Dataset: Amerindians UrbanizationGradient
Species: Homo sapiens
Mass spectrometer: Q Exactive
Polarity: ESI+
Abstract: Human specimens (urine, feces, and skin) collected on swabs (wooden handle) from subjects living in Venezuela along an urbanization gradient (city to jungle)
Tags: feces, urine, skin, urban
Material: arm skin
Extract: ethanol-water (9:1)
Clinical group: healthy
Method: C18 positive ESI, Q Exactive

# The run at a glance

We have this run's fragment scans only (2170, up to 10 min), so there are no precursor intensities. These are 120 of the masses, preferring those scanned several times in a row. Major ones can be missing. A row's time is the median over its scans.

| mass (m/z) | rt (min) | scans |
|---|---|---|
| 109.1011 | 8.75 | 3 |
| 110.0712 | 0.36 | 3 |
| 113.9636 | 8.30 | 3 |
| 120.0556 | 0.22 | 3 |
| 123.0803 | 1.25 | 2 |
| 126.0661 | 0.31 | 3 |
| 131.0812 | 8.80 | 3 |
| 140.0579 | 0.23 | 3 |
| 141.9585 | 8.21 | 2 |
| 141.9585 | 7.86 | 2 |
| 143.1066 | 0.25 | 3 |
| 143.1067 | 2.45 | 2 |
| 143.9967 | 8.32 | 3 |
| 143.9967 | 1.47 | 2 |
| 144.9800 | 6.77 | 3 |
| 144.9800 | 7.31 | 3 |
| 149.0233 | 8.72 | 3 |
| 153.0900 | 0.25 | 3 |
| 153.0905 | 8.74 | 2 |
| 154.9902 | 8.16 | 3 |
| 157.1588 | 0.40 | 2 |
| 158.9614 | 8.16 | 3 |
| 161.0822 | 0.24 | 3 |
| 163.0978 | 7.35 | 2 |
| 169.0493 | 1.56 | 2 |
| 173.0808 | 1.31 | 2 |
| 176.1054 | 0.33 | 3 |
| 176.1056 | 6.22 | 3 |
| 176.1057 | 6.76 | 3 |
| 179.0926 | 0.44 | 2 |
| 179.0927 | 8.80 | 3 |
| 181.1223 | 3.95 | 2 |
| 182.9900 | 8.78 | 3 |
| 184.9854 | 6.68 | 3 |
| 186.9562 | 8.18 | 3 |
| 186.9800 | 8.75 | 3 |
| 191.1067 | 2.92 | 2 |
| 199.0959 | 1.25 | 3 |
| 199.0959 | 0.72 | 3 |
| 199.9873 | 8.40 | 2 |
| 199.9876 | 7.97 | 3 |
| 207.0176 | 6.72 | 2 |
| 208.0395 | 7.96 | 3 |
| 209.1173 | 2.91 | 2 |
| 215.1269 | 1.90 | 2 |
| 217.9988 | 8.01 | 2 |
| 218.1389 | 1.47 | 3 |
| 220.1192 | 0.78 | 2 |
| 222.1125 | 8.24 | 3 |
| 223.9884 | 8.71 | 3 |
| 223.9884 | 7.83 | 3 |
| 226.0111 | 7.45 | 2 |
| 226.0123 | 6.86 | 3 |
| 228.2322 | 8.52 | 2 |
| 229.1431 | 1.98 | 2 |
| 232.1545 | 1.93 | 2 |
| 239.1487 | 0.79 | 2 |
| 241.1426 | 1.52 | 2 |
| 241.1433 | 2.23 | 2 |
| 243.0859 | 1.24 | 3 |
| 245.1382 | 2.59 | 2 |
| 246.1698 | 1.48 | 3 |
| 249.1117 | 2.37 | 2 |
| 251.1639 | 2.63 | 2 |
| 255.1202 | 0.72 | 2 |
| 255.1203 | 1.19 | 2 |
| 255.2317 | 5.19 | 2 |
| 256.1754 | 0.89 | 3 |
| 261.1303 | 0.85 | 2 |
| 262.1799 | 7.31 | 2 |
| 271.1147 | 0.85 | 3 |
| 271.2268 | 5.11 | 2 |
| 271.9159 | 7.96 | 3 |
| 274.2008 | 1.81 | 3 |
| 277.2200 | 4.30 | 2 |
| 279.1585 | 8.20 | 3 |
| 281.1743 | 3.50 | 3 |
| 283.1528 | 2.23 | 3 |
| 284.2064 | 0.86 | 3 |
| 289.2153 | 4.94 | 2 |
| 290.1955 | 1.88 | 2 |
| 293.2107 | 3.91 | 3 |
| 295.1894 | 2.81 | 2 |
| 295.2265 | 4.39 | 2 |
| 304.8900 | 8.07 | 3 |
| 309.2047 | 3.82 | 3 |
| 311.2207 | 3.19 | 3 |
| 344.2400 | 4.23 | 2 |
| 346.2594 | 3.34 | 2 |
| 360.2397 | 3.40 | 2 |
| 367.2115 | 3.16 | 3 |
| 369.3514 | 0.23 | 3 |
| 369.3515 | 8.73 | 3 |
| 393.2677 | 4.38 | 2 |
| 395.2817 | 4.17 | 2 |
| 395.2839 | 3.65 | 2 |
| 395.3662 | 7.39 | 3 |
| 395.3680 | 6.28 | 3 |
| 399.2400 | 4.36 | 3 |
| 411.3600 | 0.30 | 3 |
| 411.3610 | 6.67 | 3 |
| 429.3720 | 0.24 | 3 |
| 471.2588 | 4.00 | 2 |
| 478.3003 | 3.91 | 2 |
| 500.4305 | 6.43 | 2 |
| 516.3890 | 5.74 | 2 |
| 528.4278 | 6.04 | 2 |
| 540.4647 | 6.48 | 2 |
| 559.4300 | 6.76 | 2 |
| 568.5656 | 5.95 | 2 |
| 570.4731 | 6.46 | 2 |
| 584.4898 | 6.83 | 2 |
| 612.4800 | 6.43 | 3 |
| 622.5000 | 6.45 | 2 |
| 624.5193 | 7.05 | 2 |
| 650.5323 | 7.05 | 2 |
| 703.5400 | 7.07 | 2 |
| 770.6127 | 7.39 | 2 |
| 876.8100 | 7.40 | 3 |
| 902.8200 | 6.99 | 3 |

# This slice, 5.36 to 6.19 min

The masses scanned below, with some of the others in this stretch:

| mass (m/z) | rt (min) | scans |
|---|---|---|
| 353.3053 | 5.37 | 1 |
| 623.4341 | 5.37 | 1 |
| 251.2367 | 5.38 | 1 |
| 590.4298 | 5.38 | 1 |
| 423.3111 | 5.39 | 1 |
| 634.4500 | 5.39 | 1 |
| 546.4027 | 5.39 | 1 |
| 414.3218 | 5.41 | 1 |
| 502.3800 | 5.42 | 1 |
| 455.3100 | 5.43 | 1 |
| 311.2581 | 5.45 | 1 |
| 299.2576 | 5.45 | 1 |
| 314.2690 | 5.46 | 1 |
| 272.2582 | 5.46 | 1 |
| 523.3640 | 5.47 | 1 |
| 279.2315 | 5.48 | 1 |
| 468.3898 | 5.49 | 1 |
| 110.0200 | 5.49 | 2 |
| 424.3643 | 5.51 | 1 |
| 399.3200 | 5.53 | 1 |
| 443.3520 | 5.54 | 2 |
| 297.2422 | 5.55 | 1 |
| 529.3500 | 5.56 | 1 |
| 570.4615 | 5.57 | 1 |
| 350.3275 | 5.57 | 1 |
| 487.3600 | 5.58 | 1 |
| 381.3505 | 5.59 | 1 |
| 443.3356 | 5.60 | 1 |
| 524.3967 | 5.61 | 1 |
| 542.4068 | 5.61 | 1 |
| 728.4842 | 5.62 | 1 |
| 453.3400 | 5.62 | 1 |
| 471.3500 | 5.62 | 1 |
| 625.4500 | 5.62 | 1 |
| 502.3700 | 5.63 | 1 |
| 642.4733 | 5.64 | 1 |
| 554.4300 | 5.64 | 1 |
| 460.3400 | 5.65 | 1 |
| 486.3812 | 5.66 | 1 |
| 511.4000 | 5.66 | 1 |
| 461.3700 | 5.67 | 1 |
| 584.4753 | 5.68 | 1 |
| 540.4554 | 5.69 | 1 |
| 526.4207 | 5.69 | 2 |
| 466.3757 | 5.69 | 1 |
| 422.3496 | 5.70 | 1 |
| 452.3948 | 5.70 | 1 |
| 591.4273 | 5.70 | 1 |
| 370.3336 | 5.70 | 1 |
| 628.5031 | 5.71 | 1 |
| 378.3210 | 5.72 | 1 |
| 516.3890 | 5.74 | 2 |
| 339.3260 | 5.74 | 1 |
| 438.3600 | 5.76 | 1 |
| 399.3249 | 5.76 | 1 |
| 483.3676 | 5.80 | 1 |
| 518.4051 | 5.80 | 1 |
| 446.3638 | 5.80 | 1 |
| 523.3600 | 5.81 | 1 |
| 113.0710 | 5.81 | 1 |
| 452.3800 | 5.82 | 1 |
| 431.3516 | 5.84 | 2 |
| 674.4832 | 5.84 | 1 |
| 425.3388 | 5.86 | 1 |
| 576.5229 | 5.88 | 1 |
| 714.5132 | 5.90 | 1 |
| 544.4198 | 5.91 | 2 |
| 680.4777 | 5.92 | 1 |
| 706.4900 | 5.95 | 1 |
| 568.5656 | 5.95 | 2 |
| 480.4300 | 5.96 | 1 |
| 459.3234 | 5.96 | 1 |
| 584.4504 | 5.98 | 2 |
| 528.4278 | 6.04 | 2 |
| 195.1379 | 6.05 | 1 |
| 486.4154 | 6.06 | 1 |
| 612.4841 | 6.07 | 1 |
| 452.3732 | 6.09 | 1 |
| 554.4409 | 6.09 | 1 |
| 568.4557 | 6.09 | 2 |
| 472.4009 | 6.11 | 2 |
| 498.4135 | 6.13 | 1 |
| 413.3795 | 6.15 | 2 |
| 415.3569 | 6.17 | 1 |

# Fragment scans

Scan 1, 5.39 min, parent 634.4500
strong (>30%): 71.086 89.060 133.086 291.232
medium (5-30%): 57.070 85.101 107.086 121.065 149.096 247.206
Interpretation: The ion is C33H64NO10+.
Annotated peaks: 57.070 = C4H9+; 71.086 = C5H11+; 85.101 = C6H13+; 89.060 = C4H9O2+; 107.086 = C8H11+; 121.065 = C8H9O+; 149.096 = C10H13O+; 247.206 = C17H27O+; 291.232 = C19H31O2+

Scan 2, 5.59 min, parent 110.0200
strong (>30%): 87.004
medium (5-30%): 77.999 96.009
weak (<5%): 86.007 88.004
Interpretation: Reads as inorganic or metal-containing ion. A better scan would help confirm this.

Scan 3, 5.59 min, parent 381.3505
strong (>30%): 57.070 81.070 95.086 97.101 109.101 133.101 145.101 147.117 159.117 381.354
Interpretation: Ion C28H45+, likely [M+H-2H2O]+ of C28H48O2; structure open. Class: Steroids and steroid derivatives.
Annotated peaks: 57.070 = C4H9+; 81.070 = C6H9+; 95.086 = C7H11+; 97.101 = C7H13+; 109.101 = C8H13+; 145.101 = C11H13+; 147.117 = C11H15+; 159.117 = C12H15+; 381.354 = C28H45+ precursor

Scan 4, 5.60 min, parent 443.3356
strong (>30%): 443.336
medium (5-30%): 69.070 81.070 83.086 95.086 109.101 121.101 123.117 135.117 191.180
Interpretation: Ranked ion formulas (unconfirmed): C25H47O6+ 0.69. If right, neutral C25H46O6, [M+H]+. Under C25H47O6+: assigned ions: 191.180 C14H23+, 135.117 C10H15+, 123.117 C9H15+, 109.101 C8H13+, 95.086 C7H11+, 83.086 C6H11+, 81.070 C6H9+, 69.070 C5H9+.

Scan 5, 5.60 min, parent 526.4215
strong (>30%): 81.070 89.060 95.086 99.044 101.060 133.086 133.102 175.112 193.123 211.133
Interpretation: Fragments with one fitting formula: 101.060 C5H9O2+, 95.086 C7H11+, 89.060 C4H9O2+, 81.070 C6H9+. Often a marker: 89.060 (polyethylene glycol unit); isomers are possible.

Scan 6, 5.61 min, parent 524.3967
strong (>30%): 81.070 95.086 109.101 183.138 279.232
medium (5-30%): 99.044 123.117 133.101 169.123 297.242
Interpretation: Fragments with one fitting formula: 123.117 C9H15+, 109.101 C8H13+, 99.044 C5H7O2+, 95.086 C7H11+, 81.070 C6H9+. Ranked ion formulas (unconfirmed): C30H54NO6+ 0.32.

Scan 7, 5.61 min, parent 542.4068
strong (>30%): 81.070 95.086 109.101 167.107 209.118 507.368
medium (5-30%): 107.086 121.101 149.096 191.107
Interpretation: Best ion formula, uncertain: C30H56NO7+. A better scan would help confirm this.
Annotated peaks: 81.070 = C6H9+; 95.086 = C7H11+; 107.086 = C8H11+; 109.101 = C8H13+; 149.096 = C10H13O+; 167.107 = C10H15O2+; 191.107 = C12H15O2+; 209.118 = C12H17O3+; 507.368 = C30H51O6+ (loss of H2O + NH3)
Structure candidates for C30H52O7 [M+NH4]+, most likely first: 0.08 Cubensic acid, CCC(C)CC(C=C(C)C(O)C(C)C=CC(O)C(C)C=CC(O)C(C)C=C(C)C(O)C(C)C(=O)O)CO; 0.08 C=CC(C=C(O)C(O)C(C)C=CC(O)C(C)CCC(O)C(C)C=C(C)C(O)C(C)C(=O)O)CC(C)CC; 0.84 none of these

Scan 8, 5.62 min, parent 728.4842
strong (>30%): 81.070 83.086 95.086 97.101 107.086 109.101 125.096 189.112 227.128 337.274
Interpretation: Fragments with one fitting formula: 109.101 C8H13+, 107.086 C8H11+, 97.101 C7H13+, 95.086 C7H11+, 83.086 C6H11+, 81.070 C6H9+. Ranked ion formulas (unconfirmed): C39H71NO9P+ 0.40.

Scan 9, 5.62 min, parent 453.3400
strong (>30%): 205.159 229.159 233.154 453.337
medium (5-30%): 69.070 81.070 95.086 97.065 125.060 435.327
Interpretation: Fragments with one fitting formula: 97.065 C6H9O+, 95.086 C7H11+, 81.070 C6H9+, 69.070 C5H9+. Ranked ion formulas (unconfirmed): C27H49O3S+ 0.49; C23H49O8+ 0.44.

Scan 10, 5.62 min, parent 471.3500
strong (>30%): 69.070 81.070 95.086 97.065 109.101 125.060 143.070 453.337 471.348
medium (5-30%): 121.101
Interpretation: Fragments with one fitting formula: 143.070 C7H11O3+, 109.101 C8H13+, 97.065 C6H9O+, 95.086 C7H11+, 81.070 C6H9+, 69.070 C5H9+.

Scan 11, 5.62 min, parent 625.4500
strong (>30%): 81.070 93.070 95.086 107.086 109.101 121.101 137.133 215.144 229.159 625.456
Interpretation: Best ion formula, uncertain: C32H65O11+. Another ion of the same compound would help confirm this.
Annotated peaks: 81.070 = C6H9+; 93.070 = C7H9+; 95.086 = C7H11+; 107.086 = C8H11+; 109.101 = C8H13+; 137.133 = C10H17+; 215.144 = C15H19O+; 229.159 = C16H21O+; 625.456 = C32H65O11+ precursor

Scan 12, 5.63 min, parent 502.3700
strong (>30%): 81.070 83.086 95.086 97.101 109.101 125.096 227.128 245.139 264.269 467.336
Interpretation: Fragments with one fitting formula: 109.101 C8H13+, 97.101 C7H13+, 95.086 C7H11+, 83.086 C6H11+, 81.070 C6H9+.

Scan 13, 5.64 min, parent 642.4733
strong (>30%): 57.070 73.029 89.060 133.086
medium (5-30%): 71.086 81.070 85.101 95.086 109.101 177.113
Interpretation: Fragments with one fitting formula: 109.101 C8H13+, 95.086 C7H11+, 89.060 C4H9O2+, 85.101 C6H13+, 81.070 C6H9+, 73.029 C3H5O2+, 71.086 C5H11+, 57.070 C4H9+. Often a marker: 89.060 (polyethylene glycol unit); isomers are possible.

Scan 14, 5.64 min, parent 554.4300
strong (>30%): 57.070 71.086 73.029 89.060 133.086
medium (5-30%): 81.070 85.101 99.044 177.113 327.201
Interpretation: Fragments with one fitting formula: 89.060 C4H9O2+, 85.101 C6H13+, 81.070 C6H9+, 73.029 C3H5O2+, 71.086 C5H11+, 57.070 C4H9+. Often a marker: 89.060 (polyethylene glycol unit); isomers are possible.

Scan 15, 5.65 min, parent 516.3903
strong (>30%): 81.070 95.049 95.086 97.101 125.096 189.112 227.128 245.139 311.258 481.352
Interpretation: Best ion formula, uncertain: C28H54NO7+.
Annotated peaks: 81.070 = C6H9+; 95.049 = C6H7O+; 95.086 = C7H11+; 97.101 = C7H13+; 189.112 = C9H17O4+; 227.128 = C12H19O4+; 245.139 = C12H21O5+; 311.258 = C19H35O3+; 481.352 = C28H49O6+ (loss of H2O + NH3)

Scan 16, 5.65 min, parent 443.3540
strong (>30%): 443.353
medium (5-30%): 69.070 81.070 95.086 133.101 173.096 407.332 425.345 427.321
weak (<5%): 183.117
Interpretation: The ion is C29H47O3+. Class: Steroids and steroid derivatives. A better scan would help confirm this.
Annotated peaks: 69.070 = C5H9+; 81.070 = C6H9+; 95.086 = C7H11+; 173.096 = C12H13O+; 183.117 = C14H15+; 407.332 = C29H43O+ (loss of 2 H2O); 427.321 = C28H43O3+ (loss of CH4); 443.353 = C29H47O3+ precursor

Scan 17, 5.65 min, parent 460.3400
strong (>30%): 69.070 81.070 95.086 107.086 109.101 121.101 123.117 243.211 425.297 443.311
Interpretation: Fragments with one fitting formula: 123.117 C9H15+, 109.101 C8H13+, 107.086 C8H11+, 95.086 C7H11+, 81.070 C6H9+, 69.070 C5H9+. Ranked ion formulas (unconfirmed): C23H46N3O6+ 0.44.

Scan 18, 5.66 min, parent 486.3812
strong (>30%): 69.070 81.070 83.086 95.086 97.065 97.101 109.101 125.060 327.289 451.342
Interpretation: Best ion formula, uncertain: C27H52NO6+.
Annotated peaks: 69.070 = C5H9+; 81.070 = C6H9+; 83.086 = C6H11+; 95.086 = C7H11+; 97.065 = C6H9O+; 97.101 = C7H13+; 109.101 = C8H13+; 125.060 = C7H9O2+; 327.289 = C20H39O3+; 451.342 = C27H47O5+ (loss of H2O + NH3)

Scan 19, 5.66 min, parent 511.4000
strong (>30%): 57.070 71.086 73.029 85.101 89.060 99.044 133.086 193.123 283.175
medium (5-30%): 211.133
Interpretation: Ranked ion formulas (unconfirmed): C30H55O6+ 0.85. If right, neutral C30H54O6, [M+H]+. Under C30H55O6+: assigned product ions: 211.133 C12H19O3+, 193.123 C12H17O2+, 99.044 C5H7O2+, 85.101 C6H13+, 73.029 C3H5O2+, 71.086 C5H11+, 57.070 C4H9+.

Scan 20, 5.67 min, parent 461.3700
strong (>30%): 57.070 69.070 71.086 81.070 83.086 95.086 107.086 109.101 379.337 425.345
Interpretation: Fragments with one fitting formula: 109.101 C8H13+, 107.086 C8H11+, 95.086 C7H11+, 83.086 C6H11+, 81.070 C6H9+, 71.086 C5H11+, 69.070 C5H9+, 57.070 C4H9+.

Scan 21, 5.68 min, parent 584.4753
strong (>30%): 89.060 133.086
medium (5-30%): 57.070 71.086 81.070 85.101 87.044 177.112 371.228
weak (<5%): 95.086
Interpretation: [M+NH4]+ of C30H62O9; a weak lead is CCCCCCCCCCCCCCOCCOCCOCCOCCOCCOCCOCCOCCO or something close to it. Class: Organooxygen compounds.
Annotated peaks: 57.070 = C4H9+; 71.086 = C5H11+; 81.070 = C6H9+; 85.101 = C6H13+; 87.044 = C4H7O2+; 89.060 = C4H9O2+; 95.086 = C7H11+; 177.112 = C8H17O4+; 371.228 = C16H35O9+

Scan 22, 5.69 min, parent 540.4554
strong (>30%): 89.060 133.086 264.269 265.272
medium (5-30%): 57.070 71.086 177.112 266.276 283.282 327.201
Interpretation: Fragments with one fitting formula: 89.060 C4H9O2+, 71.086 C5H11+, 57.070 C4H9+. Often a marker: 89.060 (polyethylene glycol unit); isomers are possible.

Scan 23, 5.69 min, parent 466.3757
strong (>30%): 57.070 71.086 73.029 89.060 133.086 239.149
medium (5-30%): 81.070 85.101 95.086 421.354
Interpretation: Ion C24H52NO7+, likely [M+NH4]+ of C24H48O7; structure open. A better scan would help confirm this.
Annotated peaks: 57.070 = C4H9+; 71.086 = C5H11+; 73.029 = C3H5O2+; 81.070 = C6H9+; 85.101 = C6H13+; 95.086 = C7H11+; 239.149 = C10H23O6+; 421.354 = C23H49O6+ (loss of CH3NO)
Structure candidates for C24H48O7 [M+NH4]+, most likely first: 0.05 CCCCCCCCCCCCCC(=O)OCCOCCOCCOCCOCCO; 0.05 CCCCCCCCCCCCCOCCOCCOCCOCCOCCOC=O (in silico); 0.03 CCCCCCCCCCCCOCCOCCOCCOCCOCCOC(C)=O; 0.87 none of these

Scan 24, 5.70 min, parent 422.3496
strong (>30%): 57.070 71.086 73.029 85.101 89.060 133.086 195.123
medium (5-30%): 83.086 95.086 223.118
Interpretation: Ion C22H48NO6+, likely [M+NH4]+ of C22H44O6; structure open. A better scan would help confirm this.
Annotated peaks: 57.070 = C4H9+; 71.086 = C5H11+; 73.029 = C3H5O2+; 83.086 = C6H11+; 85.101 = C6H13+; 95.086 = C7H11+; 195.123 = C8H19O5+; 223.118 = C9H19O6+
Structure candidates for C22H44O6 [M+NH4]+, most likely first: 0.15 CCCCCCCCCCCCCOCCOCCOCCOCCOC=O (in silico); 0.85 none of these

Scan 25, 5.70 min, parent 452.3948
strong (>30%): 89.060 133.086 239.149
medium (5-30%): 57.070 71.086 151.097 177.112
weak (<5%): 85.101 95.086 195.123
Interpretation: Likely CCCCCCCCCCCCCCOCCOCCOCCOCCOCCO or a close isomer (C24H50O6, [M+NH4]+). Class: Organooxygen compounds.
Annotated peaks: 57.070 = C4H9+; 71.086 = C5H11+; 85.101 = C6H13+; 95.086 = C7H11+; 151.097 = C6H15O4+; 195.123 = C8H19O5+; 239.149 = C10H23O6+

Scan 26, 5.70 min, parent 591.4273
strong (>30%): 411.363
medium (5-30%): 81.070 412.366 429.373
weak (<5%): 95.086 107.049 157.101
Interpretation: [M+H]+ of C35H58O7; a weak lead is CCC(CCC(C)C1CCC2C3C(=O)C=C4CC(OC5OC(CO)C(O)C(O)C5O)CCC4(C)C3CCC12C)C(C)C or something close to it. Class: Steroids and steroid derivatives.
Annotated peaks: 81.070 = C6H9+; 95.086 = C7H11+; 411.363 = C29H47O+; 429.373 = C29H49O2+

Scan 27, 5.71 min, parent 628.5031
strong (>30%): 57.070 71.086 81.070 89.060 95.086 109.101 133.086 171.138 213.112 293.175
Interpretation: Ion C32H70NO10+, likely [M+NH4]+ of C32H66O10; structure open. A better scan would help confirm this.
Annotated peaks: 57.070 = C4H9+; 71.086 = C5H11+; 81.070 = C6H9+; 89.060 = C4H9O2+; 95.086 = C7H11+; 109.101 = C8H13+; 171.138 = C10H19O2+; 213.112 = C11H17O4+; 293.175 = C17H25O4+
Structure candidates for C32H66O10 [M+NH4]+, most likely first: 0.28 CCCCCCCCCCCCCCOCCOCCOCCOCCOCCOCCOCCOCCOCCO; 0.05 CCCCCCCCCCCCOCC(CC)OCCOCCOCCOCCOCCOCCOCCOCCO; 0.04 CCCCCCCCCCCCOCCCCOCCOCCOCCOCCOCCOCCOCCOCCO; 0.63 none of these

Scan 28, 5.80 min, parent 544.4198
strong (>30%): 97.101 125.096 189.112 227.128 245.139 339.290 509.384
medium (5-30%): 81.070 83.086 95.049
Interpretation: Best ion formula, uncertain: C30H58NO7+.
Annotated peaks: 81.070 = C6H9+; 83.086 = C6H11+; 95.049 = C6H7O+; 97.101 = C7H13+; 189.112 = C9H17O4+; 227.128 = C12H19O4+; 245.139 = C12H21O5+; 339.290 = C21H39O3+; 509.384 = C30H53O6+ (loss of H2O + NH3)

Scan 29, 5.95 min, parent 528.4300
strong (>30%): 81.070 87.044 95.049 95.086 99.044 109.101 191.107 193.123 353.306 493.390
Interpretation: Fragments with one fitting formula: 109.101 C8H13+, 99.044 C5H7O2+, 95.086 C7H11+, 95.049 C6H7O+, 87.044 C4H7O2+, 81.070 C6H9+.

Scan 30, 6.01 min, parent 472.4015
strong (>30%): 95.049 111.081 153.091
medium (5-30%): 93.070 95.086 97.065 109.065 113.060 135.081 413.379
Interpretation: Ion C27H54NO5+, likely [M+NH4]+ of C27H50O5; structure open. A better scan would help confirm this.
Annotated peaks: 93.070 = C7H9+; 95.049 = C6H7O+; 95.086 = C7H11+; 97.065 = C6H9O+; 109.065 = C7H9O+; 111.081 = C7H11O+; 113.060 = C6H9O2+; 153.091 = C9H13O2+

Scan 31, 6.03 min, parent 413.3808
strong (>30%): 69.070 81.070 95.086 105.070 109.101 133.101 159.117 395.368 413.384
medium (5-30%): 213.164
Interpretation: Fragments with one fitting formula: 159.117 C12H15+, 109.101 C8H13+, 105.070 C8H9+, 95.086 C7H11+, 81.070 C6H9+, 69.070 C5H9+.

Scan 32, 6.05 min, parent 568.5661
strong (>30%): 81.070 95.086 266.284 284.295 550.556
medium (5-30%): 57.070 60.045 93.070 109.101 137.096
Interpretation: A weak lead: Cer 36:0;O2, C36H73NO3, [M+H]+.
Annotated peaks: 57.070 = C4H9+; 60.045 = C2H6NO+; 81.070 = C6H9+; 93.070 = C7H9+; 95.086 = C7H11+; 109.101 = C8H13+; 137.096 = C9H13O+; 266.284 = C18H36N+; 284.295 = C18H38NO+; 550.556 = C36H72NO2+ (loss of H2O)

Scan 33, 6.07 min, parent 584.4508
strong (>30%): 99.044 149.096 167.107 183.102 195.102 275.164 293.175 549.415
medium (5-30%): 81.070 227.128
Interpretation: Best ion formula, uncertain: C33H62NO7+.
Annotated peaks: 81.070 = C6H9+; 99.044 = C5H7O2+; 149.096 = C10H13O+; 167.107 = C10H15O2+; 183.102 = C10H15O3+; 195.102 = C11H15O3+; 227.128 = C12H19O4+; 275.164 = C17H23O3+; 293.175 = C17H25O4+; 549.415 = C33H57O6+ (loss of H2O + NH3)

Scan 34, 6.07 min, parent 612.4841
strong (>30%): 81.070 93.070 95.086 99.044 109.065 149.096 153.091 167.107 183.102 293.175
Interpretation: Best ion formula, uncertain: C35H66NO7+.
Annotated peaks: 81.070 = C6H9+; 93.070 = C7H9+; 95.086 = C7H11+; 99.044 = C5H7O2+; 109.065 = C7H9O+; 149.096 = C10H13O+; 153.091 = C9H13O2+; 167.107 = C10H15O2+; 183.102 = C10H15O3+; 293.175 = C17H25O4+

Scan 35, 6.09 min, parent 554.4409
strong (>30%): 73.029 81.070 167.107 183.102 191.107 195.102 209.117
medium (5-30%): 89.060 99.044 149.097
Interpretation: Best ion formula, uncertain: C32H60NO6+. Another ion of the same compound would help confirm this.
Annotated peaks: 73.029 = C3H5O2+; 81.070 = C6H9+; 99.044 = C5H7O2+; 149.097 = C10H13O+; 167.107 = C10H15O2+; 183.102 = C10H15O3+; 191.107 = C12H15O2+; 195.102 = C11H15O3+; 209.117 = C12H17O3+

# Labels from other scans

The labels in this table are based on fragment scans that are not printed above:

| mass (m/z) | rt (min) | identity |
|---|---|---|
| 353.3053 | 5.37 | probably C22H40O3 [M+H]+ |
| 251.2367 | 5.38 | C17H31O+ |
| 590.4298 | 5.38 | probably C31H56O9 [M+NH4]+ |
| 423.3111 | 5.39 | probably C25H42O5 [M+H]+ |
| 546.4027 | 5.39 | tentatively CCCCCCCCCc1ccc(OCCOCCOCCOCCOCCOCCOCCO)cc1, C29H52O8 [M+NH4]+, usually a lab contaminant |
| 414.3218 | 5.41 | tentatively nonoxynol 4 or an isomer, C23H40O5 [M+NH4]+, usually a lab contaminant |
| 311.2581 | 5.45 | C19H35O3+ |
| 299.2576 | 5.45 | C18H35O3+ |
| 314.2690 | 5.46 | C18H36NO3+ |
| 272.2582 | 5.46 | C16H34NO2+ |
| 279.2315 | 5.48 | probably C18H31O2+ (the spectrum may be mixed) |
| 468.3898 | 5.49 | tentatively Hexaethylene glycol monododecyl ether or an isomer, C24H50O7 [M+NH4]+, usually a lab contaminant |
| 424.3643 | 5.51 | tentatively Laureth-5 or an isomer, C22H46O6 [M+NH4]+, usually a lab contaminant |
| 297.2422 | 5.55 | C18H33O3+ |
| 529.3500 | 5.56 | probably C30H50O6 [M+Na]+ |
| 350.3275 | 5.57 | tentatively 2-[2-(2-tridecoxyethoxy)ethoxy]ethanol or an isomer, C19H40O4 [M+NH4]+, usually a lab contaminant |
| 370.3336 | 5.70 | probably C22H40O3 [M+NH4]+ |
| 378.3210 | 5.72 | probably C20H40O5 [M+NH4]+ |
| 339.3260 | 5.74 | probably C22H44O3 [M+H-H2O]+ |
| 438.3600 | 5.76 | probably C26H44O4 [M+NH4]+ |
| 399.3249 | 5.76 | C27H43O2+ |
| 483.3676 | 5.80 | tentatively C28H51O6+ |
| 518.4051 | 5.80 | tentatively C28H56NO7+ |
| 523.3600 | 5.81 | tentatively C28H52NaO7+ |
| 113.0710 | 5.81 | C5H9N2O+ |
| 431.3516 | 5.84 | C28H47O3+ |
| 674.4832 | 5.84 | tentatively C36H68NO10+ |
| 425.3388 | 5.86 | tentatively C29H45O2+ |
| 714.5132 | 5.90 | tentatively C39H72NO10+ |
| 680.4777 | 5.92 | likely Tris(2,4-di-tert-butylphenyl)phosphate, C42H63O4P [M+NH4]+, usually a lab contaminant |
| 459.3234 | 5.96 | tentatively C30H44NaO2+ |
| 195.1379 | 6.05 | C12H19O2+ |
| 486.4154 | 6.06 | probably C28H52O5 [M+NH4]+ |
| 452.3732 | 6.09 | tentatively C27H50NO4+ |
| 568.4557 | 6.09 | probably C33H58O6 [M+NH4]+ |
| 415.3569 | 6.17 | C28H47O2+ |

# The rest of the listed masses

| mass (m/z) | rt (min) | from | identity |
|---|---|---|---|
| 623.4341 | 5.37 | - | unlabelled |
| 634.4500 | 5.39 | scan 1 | C33H64NO10+ |
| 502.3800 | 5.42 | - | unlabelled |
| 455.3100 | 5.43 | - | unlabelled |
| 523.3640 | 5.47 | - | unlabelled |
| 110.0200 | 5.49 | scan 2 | probably an inorganic or metal-containing ion |
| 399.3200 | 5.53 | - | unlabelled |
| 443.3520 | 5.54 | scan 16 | probably C29H47O3+ |
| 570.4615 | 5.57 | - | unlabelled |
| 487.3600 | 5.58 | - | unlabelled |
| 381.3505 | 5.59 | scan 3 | probably C28H48O2 [M+H-2H2O]+ |
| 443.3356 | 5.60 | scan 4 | unlabelled |
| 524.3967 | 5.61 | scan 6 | unlabelled |
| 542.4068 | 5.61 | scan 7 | tentatively C30H56NO7+ |
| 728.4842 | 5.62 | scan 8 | unlabelled |
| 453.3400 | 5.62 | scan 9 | unlabelled |
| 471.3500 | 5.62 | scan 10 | unlabelled |
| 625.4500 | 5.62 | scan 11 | tentatively C32H65O11+ |
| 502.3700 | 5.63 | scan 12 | unlabelled |
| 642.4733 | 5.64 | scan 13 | unlabelled |
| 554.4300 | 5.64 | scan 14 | unlabelled |
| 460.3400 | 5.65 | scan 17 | unlabelled |
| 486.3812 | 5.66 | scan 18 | tentatively C27H52NO6+ |
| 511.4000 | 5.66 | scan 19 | unlabelled |
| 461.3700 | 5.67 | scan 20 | unlabelled |
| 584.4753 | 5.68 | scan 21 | tentatively CCCCCCCCCCCCCCOCCOCCOCCOCCOCCOCCOCCOCCO or an isomer, C30H62O9 [M+NH4]+, usually a lab contaminant |
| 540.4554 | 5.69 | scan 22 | unlabelled |
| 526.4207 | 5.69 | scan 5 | unlabelled |
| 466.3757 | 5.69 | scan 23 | probably C24H48O7 [M+NH4]+ |
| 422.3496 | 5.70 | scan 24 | probably C22H44O6 [M+NH4]+ |
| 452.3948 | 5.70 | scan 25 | likely CCCCCCCCCCCCCCOCCOCCOCCOCCOCCO or an isomer, C24H50O6 [M+NH4]+, usually a lab contaminant |
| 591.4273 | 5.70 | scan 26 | tentatively CCC(CCC(C)C1CCC2C3C(=O)C=C4CC(OC5OC(CO)C(O)C(O)C5O)CCC4(C)C3CCC12C)C(C)C or an isomer, C35H58O7 [M+H]+ |
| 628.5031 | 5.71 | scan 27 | probably C32H66O10 [M+NH4]+ |
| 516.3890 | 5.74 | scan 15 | tentatively C28H54NO7+ |
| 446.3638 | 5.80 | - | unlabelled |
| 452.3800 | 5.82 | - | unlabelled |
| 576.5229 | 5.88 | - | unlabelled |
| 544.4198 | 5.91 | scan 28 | tentatively C30H58NO7+ |
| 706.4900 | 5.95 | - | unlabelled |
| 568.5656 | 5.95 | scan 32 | tentatively Cer 36:0;O2, C36H73NO3 [M+H]+ |
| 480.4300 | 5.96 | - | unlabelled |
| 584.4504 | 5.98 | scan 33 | tentatively C33H62NO7+ |
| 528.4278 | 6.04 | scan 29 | unlabelled |
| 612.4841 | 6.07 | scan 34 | tentatively C35H66NO7+ |
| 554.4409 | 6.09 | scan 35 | tentatively C32H60NO6+ |
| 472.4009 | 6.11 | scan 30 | probably C27H50O5 [M+NH4]+ |
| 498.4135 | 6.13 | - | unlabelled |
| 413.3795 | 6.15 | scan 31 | unlabelled |